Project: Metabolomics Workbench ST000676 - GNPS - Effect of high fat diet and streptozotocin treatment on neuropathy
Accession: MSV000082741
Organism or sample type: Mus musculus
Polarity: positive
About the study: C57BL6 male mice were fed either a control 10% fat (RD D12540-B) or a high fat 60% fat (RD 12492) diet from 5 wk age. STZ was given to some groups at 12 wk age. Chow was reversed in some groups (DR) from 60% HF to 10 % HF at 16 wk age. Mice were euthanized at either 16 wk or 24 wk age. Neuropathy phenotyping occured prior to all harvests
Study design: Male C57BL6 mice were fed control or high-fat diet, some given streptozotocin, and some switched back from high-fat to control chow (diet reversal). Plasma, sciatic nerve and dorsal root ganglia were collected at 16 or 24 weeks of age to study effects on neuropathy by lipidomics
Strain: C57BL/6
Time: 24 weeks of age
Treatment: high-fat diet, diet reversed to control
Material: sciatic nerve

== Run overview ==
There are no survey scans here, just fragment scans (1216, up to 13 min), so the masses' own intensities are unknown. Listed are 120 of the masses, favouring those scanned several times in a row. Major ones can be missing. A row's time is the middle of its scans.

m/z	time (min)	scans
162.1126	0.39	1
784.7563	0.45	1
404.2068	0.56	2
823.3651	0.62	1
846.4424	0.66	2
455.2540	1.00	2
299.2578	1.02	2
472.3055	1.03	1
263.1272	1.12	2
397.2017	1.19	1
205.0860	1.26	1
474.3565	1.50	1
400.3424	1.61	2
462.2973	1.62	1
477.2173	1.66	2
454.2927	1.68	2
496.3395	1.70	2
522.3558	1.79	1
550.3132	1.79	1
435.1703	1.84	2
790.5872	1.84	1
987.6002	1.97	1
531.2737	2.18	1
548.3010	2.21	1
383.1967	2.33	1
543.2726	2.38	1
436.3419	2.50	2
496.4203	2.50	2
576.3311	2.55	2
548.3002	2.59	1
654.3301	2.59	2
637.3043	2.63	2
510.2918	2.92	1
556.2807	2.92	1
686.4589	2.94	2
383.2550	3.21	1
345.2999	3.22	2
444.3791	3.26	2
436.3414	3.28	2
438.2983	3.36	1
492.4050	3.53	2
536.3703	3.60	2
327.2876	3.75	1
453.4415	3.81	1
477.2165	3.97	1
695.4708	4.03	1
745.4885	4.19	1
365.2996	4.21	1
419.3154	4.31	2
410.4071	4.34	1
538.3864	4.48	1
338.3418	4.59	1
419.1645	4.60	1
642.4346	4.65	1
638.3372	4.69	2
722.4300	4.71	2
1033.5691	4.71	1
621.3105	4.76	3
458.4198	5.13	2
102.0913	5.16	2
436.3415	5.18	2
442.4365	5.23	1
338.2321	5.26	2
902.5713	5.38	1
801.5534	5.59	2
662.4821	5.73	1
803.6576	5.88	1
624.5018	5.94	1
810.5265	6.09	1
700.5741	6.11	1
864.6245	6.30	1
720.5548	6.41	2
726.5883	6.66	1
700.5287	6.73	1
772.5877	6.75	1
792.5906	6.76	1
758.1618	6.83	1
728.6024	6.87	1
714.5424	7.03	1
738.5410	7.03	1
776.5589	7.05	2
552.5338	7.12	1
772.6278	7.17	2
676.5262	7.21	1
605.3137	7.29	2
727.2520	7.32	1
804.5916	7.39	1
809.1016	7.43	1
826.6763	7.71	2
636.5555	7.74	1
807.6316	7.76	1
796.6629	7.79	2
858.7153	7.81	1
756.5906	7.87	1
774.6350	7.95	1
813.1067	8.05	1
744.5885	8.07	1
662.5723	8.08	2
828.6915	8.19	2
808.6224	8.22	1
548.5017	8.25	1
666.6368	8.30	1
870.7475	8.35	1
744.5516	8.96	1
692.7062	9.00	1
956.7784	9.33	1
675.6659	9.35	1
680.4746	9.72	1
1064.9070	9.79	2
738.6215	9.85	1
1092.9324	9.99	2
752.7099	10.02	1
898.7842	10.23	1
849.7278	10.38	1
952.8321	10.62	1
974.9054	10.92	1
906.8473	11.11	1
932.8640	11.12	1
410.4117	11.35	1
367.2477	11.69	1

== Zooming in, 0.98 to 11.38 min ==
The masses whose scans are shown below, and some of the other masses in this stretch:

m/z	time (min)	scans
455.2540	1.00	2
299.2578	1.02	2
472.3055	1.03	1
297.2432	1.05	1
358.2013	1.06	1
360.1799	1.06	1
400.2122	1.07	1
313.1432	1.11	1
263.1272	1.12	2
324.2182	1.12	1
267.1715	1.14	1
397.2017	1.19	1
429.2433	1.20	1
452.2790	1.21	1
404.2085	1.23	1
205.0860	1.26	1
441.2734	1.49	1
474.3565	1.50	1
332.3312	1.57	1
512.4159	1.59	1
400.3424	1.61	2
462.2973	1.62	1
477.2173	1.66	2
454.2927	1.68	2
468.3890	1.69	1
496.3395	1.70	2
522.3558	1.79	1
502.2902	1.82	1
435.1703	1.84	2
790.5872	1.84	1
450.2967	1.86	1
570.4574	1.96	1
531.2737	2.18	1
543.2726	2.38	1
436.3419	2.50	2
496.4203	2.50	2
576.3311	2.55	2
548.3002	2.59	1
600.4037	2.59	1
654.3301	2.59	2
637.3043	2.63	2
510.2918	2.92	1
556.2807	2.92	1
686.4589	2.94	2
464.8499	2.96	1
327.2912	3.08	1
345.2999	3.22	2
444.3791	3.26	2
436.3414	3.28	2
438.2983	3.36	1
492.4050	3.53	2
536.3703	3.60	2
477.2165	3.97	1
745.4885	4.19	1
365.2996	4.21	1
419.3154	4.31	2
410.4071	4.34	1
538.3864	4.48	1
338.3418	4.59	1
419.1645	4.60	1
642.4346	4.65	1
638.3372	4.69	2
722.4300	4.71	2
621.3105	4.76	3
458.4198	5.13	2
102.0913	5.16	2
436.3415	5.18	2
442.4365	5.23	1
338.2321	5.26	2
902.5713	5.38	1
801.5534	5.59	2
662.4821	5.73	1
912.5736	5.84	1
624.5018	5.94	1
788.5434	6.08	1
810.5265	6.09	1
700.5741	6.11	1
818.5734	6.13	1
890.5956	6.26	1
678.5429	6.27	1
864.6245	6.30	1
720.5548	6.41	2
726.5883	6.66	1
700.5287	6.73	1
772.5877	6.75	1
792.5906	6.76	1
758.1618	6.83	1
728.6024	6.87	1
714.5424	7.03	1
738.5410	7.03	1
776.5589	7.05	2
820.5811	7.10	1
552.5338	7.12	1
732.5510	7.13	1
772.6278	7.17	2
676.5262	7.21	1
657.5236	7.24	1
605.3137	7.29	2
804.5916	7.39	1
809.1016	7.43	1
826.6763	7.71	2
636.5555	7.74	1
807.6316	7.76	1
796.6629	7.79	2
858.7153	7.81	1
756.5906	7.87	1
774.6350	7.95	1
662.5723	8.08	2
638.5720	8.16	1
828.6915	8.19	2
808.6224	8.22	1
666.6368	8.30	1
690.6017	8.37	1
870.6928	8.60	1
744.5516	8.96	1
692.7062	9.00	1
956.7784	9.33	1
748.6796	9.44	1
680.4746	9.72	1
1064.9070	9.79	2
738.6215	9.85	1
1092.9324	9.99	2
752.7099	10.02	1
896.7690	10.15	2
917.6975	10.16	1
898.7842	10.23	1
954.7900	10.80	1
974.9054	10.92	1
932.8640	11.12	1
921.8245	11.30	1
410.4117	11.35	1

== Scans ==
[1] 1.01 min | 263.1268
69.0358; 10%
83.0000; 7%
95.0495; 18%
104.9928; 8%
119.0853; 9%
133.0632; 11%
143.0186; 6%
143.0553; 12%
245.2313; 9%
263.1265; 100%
Tentative composition C15H19O4+. A better scan would help confirm this.

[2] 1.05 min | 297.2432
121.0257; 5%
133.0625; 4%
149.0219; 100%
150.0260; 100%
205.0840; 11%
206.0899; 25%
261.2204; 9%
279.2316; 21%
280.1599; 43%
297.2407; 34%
Mass differences fit H2O to 279.2316. Tentative composition C18H33O3+. The call may need more than this one scan. Much of the strong signal is not assigned to this ion.

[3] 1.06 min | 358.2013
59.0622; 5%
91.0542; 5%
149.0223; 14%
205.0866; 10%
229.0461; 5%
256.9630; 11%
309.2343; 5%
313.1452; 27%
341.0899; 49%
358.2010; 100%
Small ions: 91.0542 C7H7+. No formula scored well. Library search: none.

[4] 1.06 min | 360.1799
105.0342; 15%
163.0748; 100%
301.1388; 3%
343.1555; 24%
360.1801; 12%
Assigned product ions: 343.1555 C20H23O5+, 163.0748 C10H11O2+, 105.0342 C7H5O+. Tentatively Di(propylene glycol) dibenzoate, CC(COCC(C)OC(=O)c1ccccc1)OC(=O)c1ccccc1 or a related isomer (C20H22O5, [M+NH4]+).
Ranked candidates for C20H22O5 [M+NH4]+:
Di(propylene glycol) dibenzoate, CC(COCC(C)OC(=O)c1ccccc1)OC(=O)c1ccccc1 (0.40)
3-(3-benzoyloxypropoxy)propyl benzoate, O=C(OCCCOCCCOC(=O)c1ccccc1)c1ccccc1 (0.08)
2-(2-benzoyloxypropoxy)propyl benzoate, CC(COC(=O)c1ccccc1)OCC(C)OC(=O)c1ccccc1 (0.04)
2-(1-benzoyloxypropan-2-yloxy)propyl benzoate, CC(COC(=O)c1ccccc1)OC(C)COC(=O)c1ccccc1 (0.03)
not listed (0.45)

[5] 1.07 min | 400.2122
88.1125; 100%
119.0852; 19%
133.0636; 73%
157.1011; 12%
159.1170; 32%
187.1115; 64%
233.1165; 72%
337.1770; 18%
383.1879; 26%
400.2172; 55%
Small ions: 159.1170 C12H15+, 157.1011 C12H13+, 119.0852 C9H11+, 88.1125 C5H14N+. No formula scored well. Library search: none.

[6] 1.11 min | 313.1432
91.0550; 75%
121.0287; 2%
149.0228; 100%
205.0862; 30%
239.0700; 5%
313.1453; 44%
Peaks explained: 239.0700 C15H11O3+, 205.0862 C12H13O3+, 149.0228 C8H5O3+, 91.0550 C7H7+. Ion formula C19H21O4+; adduct and structure open. Likely class: Benzene and substituted derivatives.

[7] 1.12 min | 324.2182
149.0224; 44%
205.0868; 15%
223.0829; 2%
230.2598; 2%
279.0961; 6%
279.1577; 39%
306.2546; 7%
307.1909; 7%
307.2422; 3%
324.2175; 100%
Assigned ions: 307.1909 C18H27O4+, 279.1577 C16H23O4+, 149.0224 C8H5O3+. Ion formula C18H30NO4+; adduct and structure open.

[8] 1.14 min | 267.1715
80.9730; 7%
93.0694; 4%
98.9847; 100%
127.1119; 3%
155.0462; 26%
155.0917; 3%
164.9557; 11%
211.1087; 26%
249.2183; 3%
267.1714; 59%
[M+H]+ of C12H27O4P: Tributyl phosphate, CCCCOP(=O)(OCCCC)OCCCC. Likely class: Organic phosphoric acids and derivatives.
Ranked candidates for C12H27O4P [M+H]+:
Tributyl phosphate, CCCCOP(=O)(OCCCC)OCCCC (0.91)
not listed (0.09)

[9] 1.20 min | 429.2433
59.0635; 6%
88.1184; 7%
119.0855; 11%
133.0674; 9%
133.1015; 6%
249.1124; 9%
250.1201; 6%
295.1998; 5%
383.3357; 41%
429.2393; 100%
Small ions: 133.1015 C10H13+, 119.0855 C9H11+. No formula scored well. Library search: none.

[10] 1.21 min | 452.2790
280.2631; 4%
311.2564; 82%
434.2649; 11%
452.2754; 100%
[M+H]+ of LPE 16:1, C21H42NO7P (rule-based lipid annotation).

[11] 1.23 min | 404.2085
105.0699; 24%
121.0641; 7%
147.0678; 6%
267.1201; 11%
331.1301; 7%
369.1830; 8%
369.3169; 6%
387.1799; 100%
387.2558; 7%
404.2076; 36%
Tentative composition C22H30NO6+.
Ranked candidates for C22H26O6 [M+NH4]+:
Cc1ccc(C2OC3COC(c4ccc(C)cc4)OC3C(C(O)CO)O2)cc1 (0.27)
not listed (0.73)

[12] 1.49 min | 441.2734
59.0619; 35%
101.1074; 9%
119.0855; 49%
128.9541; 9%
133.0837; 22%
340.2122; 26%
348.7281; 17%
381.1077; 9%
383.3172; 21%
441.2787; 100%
Small ions: 119.0855 C9H11+, 101.1074 C5H13N2+. No formula scored well. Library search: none.

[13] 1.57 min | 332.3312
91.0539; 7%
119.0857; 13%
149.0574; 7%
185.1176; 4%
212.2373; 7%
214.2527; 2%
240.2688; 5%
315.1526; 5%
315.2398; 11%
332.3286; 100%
Small ions: 119.0857 C9H11+, 91.0539 C7H7+. Possible markers: 91.0539 (benzyl or tropylium). No formula scored well. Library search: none.

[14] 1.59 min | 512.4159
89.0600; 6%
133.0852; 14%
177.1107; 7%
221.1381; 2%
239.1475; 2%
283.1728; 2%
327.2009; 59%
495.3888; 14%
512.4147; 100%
Assigned ions: 495.3888 C26H55O8+, 327.2009 C14H31O8+, 133.0852 C6H13O3+. Likely formula C26H54O8 ([M+NH4]+, ion C26H58NO8+). Likely class: Organooxygen compounds.
Ranked candidates for C26H54O8 [M+NH4]+:
Dodecylheptaglycol, CCCCCCCCCCCCOCCOCCOCCOCCOCCOCCOCCO (0.18)
CCCCCCCCCCC(C)OCCOCCOCCOCCOCCOCCOCCO (in silico) (0.07)
CCCCCCCC(CCCC)OCCOCCOCCOCCOCCOCCOCCO (0.06)
not listed (0.69)

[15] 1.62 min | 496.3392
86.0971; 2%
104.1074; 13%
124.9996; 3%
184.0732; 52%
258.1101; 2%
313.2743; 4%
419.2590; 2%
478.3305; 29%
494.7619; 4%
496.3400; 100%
Peaks explained: 478.3305 C24H49NO6P+, 184.0732 C5H15NO4P+. LPC 16:0, C24H50NO7P, [M+H]+; lysophosphatidylcholine by its class-specific fragments. The spectrum gives chain length, not branching or attachment site.

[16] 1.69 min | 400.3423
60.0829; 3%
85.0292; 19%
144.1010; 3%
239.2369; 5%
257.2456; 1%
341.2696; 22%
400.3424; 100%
Ion formula C23H46NO4+; adduct and structure open. Likely class: Fatty Acyls.

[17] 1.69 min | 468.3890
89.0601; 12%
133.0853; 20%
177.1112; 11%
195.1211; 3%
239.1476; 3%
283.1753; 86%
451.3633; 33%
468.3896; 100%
Likely formula C24H50O7 ([M+NH4]+, ion C24H54NO7+). Likely class: Organooxygen compounds.
Ranked candidates for C24H50O7 [M+NH4]+:
Hexaethylene glycol monododecyl ether, CCCCCCCCCCCCOCCOCCOCCOCCOCCOCCO (0.45)
CCCCCCCCCCC(C)OCCOCCOCCOCCOCCOCCO (in silico) (0.04)
CCCCCCCC(CCCC)OCCOCCOCCOCCOCCOCCO (0.03)
not listed (0.48)

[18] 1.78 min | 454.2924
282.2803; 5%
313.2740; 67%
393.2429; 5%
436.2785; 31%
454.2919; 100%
LPE 16:0, C21H44NO7P, [M+H]+; lysophosphatidylethanolamine by its class-specific fragments. The spectrum gives chain length, not branching or attachment site.

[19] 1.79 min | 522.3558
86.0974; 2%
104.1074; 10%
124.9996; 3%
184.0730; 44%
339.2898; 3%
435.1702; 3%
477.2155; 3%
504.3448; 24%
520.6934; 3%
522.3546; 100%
Lipid: LPC 18:1 (C26H52NO7P, [M+H]+). The chain is known only by its carbons and double bonds.

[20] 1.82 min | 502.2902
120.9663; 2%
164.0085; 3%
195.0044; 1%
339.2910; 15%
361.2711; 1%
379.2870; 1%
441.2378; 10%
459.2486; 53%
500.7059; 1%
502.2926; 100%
Lipid LPE 18:1 (C23H46NO7P, [M+Na]+), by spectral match. The chain is known only by its carbons and double bonds.

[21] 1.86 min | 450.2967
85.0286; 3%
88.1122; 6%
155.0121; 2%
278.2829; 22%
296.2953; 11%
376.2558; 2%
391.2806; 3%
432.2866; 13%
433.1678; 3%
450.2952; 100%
Tentative composition C22H45NO6P+.

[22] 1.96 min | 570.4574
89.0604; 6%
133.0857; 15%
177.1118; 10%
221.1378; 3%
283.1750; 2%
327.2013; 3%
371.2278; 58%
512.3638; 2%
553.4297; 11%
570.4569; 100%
Likely formula C29H60O9 ([M+NH4]+, ion C29H64NO9+). Likely class: Organooxygen compounds.
Ranked candidates for C29H60O9 [M+NH4]+:
CCCCCCCCCCCC(C)OCCOCCOCCOCCOCCOCCOCCOCCO (0.23)
CCCCCCCCCCCCCOCCOCCOCCOCCOCCOCCOCCOCCO (0.06)
CCCCCCC(CCCCCC)OCCOCCOCCOCCOCCOCCOCCOCCO (in silico) (0.03)
not listed (0.68)

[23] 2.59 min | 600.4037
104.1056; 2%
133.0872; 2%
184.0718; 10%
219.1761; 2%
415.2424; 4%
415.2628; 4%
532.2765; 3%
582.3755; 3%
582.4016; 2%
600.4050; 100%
[M+H]+ of LPC 24:4, C32H58NO7P (rule-based lipid annotation). Double-bond position and branching are not determined.

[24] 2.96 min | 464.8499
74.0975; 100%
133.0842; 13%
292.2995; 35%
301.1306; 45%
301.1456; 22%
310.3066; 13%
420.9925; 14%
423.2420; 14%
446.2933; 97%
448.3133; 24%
No formula scored well. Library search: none.

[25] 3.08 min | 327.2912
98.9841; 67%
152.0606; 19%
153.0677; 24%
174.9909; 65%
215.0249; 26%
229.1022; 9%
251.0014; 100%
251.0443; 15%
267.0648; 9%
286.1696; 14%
No formula scored well. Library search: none.

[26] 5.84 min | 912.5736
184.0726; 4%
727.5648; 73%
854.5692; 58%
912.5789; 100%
Likely formula C52H82NO10P ([M+H]+, ion C52H83NO10P+). Likely class: Glycerophospholipids.

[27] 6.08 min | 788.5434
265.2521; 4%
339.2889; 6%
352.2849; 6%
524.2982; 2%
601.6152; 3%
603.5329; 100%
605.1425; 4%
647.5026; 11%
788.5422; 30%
Fragments are those of a phosphatidylserine. Mass fits PS 36:2, C42H78NO10P, as [M+H]+. Only the total of carbons and double bonds is known.

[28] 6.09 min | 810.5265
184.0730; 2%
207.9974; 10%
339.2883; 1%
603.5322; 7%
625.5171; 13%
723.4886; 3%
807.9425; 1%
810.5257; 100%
Elutes with scan 27, and together they fit one molecule, C42H78NO10P, as [M+H]+ there and [M+Na]+ here. Lipid PS 36:2 (C42H78NO10P, [M+Na]+); chains and positions are not fixed. This ion alone may not settle the call.

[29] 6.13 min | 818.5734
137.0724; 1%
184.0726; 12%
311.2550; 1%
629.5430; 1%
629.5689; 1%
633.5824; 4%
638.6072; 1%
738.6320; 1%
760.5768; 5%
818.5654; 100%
Formula only (level 4): ion C47H81NO8P+; adduct uncertain.

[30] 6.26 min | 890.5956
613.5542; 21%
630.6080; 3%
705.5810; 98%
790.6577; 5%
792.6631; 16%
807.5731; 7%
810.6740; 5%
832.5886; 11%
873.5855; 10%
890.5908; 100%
Lipid PS 44:7 (C50H84NO10P, [M+H]+); chains and positions are not fixed.

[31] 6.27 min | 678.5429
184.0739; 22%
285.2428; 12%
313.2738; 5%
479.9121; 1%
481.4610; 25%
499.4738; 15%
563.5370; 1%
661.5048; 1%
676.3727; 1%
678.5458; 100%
Lipid: PC O-29:0 (C37H76NO7P, [M+H]+). Sum composition; the individual chains are not resolved.

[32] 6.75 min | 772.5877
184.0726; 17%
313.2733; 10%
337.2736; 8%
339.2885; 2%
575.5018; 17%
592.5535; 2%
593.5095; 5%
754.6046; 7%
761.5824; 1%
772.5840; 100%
Level 4: C43H83NO8P+.

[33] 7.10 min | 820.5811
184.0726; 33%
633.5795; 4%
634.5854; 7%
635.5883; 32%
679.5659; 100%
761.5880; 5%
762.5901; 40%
Ion formula C47H83NO8P+; adduct and structure open. Likely class: Glycerophospholipids.

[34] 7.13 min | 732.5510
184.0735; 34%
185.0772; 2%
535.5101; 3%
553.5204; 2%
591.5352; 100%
Ion formula C40H79NO8P+; adduct and structure open. Likely class: Glycerophospholipids.

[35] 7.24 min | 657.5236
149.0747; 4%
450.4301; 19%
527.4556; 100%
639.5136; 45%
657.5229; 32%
Likely formula C37H72N2O5S ([M+H]+, ion C37H73N2O5S+).
Ranked candidates for C37H72N2O5S [M+H]+:
CCCCCCCCCCCCCCCCCCCCCCCCCC(=O)SCCNC(=O)CCNC(=O)C(O)C(C)(C)CO (in silico) (0.12)
not listed (0.88)

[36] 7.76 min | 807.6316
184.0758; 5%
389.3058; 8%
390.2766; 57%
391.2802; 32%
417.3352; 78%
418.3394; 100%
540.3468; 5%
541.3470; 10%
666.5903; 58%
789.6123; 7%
Tentative composition C46H88NaO9+. This ion alone may not settle the call.

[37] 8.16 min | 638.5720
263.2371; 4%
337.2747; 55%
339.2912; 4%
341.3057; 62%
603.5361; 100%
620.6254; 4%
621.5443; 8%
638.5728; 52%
Peaks explained: 621.5443 C39H73O5+, 603.5361 C39H71O4+, 341.3057 C21H41O3+, 337.2747 C21H37O3+, 263.2371 C18H31O+. Fragments are those of a diacylglycerol. Mass fits DG 18:0_18:2, C39H72O5, as [M+NH4]+. Chain lengths come from the fragments; sn-positions and double-bond positions are open.

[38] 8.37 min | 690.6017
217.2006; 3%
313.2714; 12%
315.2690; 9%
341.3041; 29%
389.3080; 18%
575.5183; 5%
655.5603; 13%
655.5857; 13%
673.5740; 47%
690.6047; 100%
Ion formula C43H80NO5+; adduct and structure open. Likely class: Glycerolipids.

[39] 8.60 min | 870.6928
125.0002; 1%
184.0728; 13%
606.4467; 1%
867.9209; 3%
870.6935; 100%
Likely formula C50H96NO8P ([M+H]+, ion C50H97NO8P+). Likely class: Glycerophospholipids.

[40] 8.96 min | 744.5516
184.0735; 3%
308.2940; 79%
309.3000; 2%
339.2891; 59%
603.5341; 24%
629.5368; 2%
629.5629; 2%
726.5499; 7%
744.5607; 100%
Peaks explained: 603.5341 C39H71O4+, 339.2891 C21H39O3+, 308.2940 C20H38NO+. PE 36:2, C41H78NO8P, [M+H]+; phosphatidylethanolamine by its class-specific fragments.

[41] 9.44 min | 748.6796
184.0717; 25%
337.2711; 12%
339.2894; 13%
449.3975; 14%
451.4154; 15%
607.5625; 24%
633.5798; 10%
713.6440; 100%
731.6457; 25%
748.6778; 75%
Mass differences fit H2O + NH3 to 713.6440. Candidate ion formulas, none certain: C47H90NO5+ 0.72. The first would be C47H86O5 as [M+NH4]+. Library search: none.

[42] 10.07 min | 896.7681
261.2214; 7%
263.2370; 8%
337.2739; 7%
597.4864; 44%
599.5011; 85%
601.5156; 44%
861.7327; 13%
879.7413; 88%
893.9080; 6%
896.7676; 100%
Assigned product ions: 879.7413 C57H99O6+, 599.5011 C39H67O4+. Level 3: TG 54:6 | C57H98O6 | [M+NH4]+.

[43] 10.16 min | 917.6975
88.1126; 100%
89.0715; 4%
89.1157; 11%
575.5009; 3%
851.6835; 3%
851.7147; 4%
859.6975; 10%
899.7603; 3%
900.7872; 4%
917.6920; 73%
Appears at about the same time as scan 42, and together they fit one molecule, C57H98O6, as [M+NH4]+ there and [M+K]+ here. The ion is then C57H98KO6+.

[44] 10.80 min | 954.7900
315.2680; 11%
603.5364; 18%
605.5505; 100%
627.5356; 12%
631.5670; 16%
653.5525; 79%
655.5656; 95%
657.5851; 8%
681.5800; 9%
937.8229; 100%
Tentative composition C58H109KNO6+. This ion alone may not settle the call.

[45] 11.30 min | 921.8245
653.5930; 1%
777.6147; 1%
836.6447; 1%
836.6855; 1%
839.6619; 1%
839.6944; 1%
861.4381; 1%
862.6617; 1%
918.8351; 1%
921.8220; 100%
Tentative composition C59H110NaO5+. This ion alone may not settle the call.

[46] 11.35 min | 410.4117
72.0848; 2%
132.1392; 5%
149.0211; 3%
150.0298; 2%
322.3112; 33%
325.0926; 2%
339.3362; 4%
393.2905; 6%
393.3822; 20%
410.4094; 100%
Candidate ion formulas, none certain: C25H52N3O+ 0.68. The first would be C25H51N3O as [M+H]+. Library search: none.

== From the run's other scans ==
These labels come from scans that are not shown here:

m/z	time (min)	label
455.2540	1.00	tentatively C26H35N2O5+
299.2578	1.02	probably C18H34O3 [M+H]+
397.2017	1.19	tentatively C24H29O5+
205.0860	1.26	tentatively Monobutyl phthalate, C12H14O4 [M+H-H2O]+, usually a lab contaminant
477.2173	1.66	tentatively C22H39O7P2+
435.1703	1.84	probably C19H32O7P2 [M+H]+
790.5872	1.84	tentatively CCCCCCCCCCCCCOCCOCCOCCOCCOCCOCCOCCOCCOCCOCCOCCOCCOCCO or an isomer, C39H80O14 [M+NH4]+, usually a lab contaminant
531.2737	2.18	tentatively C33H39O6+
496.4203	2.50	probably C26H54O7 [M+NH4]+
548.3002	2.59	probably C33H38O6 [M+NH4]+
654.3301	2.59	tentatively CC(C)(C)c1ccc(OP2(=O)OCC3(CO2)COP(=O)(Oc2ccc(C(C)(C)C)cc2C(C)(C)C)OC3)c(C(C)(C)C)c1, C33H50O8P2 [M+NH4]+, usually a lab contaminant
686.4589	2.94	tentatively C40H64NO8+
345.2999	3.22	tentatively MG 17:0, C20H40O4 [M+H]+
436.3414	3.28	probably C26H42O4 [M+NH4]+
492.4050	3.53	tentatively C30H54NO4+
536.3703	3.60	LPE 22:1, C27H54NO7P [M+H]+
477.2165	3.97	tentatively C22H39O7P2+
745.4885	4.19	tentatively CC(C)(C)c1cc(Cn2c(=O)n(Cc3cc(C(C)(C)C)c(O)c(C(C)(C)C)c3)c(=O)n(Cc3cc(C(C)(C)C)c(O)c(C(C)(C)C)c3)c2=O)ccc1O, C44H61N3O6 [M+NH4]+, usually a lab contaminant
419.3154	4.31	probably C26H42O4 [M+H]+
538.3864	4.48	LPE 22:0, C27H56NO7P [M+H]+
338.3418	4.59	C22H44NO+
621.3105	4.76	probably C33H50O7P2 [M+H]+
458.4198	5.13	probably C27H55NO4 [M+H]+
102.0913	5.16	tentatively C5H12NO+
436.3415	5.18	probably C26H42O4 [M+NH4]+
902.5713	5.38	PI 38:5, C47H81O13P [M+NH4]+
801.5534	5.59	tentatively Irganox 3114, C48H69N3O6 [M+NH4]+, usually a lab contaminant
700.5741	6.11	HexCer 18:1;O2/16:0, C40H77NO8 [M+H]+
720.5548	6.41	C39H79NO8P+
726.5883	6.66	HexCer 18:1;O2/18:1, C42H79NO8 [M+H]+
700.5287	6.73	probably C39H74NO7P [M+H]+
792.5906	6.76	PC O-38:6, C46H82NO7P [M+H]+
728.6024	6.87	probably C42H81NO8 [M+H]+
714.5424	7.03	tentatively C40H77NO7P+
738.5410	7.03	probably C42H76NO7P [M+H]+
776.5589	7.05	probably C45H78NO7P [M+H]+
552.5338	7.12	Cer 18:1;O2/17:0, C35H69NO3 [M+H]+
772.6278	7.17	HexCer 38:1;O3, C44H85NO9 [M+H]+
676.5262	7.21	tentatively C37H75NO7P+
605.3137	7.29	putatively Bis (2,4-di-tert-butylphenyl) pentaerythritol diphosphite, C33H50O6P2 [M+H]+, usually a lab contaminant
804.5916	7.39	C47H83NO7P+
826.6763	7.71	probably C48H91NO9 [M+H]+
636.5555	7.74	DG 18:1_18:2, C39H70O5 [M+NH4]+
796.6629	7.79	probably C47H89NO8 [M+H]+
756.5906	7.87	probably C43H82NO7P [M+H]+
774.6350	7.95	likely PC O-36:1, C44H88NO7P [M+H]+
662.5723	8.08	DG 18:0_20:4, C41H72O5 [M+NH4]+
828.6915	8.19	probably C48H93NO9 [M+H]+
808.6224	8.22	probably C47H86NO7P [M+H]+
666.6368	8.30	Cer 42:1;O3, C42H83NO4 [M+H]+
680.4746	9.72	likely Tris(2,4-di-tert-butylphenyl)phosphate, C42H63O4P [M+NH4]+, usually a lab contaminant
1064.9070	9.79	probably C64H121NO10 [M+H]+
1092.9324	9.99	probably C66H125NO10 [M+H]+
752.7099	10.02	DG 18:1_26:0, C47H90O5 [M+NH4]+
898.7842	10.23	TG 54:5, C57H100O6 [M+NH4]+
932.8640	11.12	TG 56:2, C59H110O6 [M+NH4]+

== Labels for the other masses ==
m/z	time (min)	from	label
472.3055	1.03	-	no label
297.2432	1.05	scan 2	tentatively C18H33O3+ (the spectrum may be mixed)
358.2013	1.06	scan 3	no label
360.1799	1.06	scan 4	tentatively Di(propylene glycol) dibenzoate or an isomer, C20H22O5 [M+NH4]+, usually a lab contaminant
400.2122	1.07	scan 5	no label
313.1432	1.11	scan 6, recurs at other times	C19H21O4+ (perhaps background, or a peak's tail)
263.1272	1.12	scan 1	tentatively C15H19O4+
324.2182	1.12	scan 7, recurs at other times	C18H30NO4+ (perhaps background, or a peak's tail)
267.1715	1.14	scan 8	Tributyl phosphate, C12H27O4P [M+H]+, usually a lab contaminant
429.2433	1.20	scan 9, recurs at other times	no label (perhaps background, or a peak's tail)
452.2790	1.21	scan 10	LPE 16:1, C21H42NO7P [M+H]+
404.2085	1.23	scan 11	tentatively C22H30NO6+
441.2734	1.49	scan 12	no label
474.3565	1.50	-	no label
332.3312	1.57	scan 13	no label
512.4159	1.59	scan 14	probably C26H54O8 [M+NH4]+
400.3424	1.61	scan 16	C23H46NO4+
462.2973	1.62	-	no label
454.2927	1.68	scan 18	LPE 16:0, C21H44NO7P [M+H]+
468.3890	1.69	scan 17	probably C24H50O7 [M+NH4]+
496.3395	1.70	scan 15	LPC 16:0, C24H50NO7P [M+H]+
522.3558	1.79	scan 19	LPC 18:1, C26H52NO7P [M+H]+
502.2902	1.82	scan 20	putatively LPE 18:1, C23H46NO7P [M+Na]+
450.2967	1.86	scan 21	tentatively C22H45NO6P+
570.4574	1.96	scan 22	probably C29H60O9 [M+NH4]+
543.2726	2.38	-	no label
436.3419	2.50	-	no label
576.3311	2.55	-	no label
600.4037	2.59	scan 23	LPC 24:4, C32H58NO7P [M+H]+
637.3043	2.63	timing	probably [M+H]+ of the molecule that gives 654.3301 (C33H50O8P2), usually a lab contaminant
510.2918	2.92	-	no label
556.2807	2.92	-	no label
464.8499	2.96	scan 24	no label
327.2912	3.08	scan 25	no label
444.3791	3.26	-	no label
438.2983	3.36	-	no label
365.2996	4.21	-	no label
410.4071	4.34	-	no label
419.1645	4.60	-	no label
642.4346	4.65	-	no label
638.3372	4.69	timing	probably [M+NH4]+ of the molecule that gives 621.3105 (C33H50O7P2)
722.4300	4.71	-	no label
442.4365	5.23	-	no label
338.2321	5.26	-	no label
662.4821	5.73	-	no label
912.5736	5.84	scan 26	probably C52H82NO10P [M+H]+
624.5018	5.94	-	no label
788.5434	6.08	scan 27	PS 36:2, C42H78NO10P [M+H]+
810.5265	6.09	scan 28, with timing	probably [M+Na]+ of the molecule that gives 788.5434 (PS 36:2)
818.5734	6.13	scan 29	C47H81NO8P+
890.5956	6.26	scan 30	PS 44:7, C50H84NO10P [M+H]+
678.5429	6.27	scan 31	PC O-29:0, C37H76NO7P [M+H]+
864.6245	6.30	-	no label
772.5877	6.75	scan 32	C43H83NO8P+
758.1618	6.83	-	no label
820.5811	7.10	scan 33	C47H83NO8P+
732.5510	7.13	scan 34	C40H79NO8P+
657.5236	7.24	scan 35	probably C37H72N2O5S [M+H]+
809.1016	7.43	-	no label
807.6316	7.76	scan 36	tentatively C46H88NaO9+
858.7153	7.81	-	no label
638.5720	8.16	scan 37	DG 18:0_18:2, C39H72O5 [M+NH4]+
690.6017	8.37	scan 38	C43H80NO5+
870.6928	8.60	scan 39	probably C50H96NO8P [M+H]+
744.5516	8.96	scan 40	PE 36:2, C41H78NO8P [M+H]+
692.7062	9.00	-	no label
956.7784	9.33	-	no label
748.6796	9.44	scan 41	no label
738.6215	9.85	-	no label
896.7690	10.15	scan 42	TG 54:6, C57H98O6 [M+NH4]+
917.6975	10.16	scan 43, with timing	probably [M+K]+ of the molecule that gives 896.7690 (TG 54:6)
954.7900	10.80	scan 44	tentatively C58H109KNO6+
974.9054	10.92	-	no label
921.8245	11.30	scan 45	tentatively C59H110NaO5+
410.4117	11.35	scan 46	no label

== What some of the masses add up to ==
- At 2.59 min, 2 masses probably come from one molecule, tentatively CC(C)(C)c1ccc(OP2(=O)OCC3(CO2)COP(=O)(Oc2ccc(C(C)(C)C)cc2C(C)(C)C)OC3)c(C(C)(C)C)c1 (C33H50O8P2), usually a lab contaminant: 654.3301 [M+NH4]+ and 637.3043 [M+H]+.
- At 4.76 min, 2 masses probably come from one molecule, C33H50O7P2: 621.3105 [M+H]+ and 638.3372 [M+NH4]+.
- At 6.08 min, 2 masses probably come from one molecule, PS 36:2 (C42H78NO10P): 788.5434 [M+H]+ and 810.5265 [M+Na]+.
- At 10.15 min, 2 masses probably come from one molecule, TG 54:6 (C57H98O6): 896.7690 [M+NH4]+ and 917.6975 [M+K]+.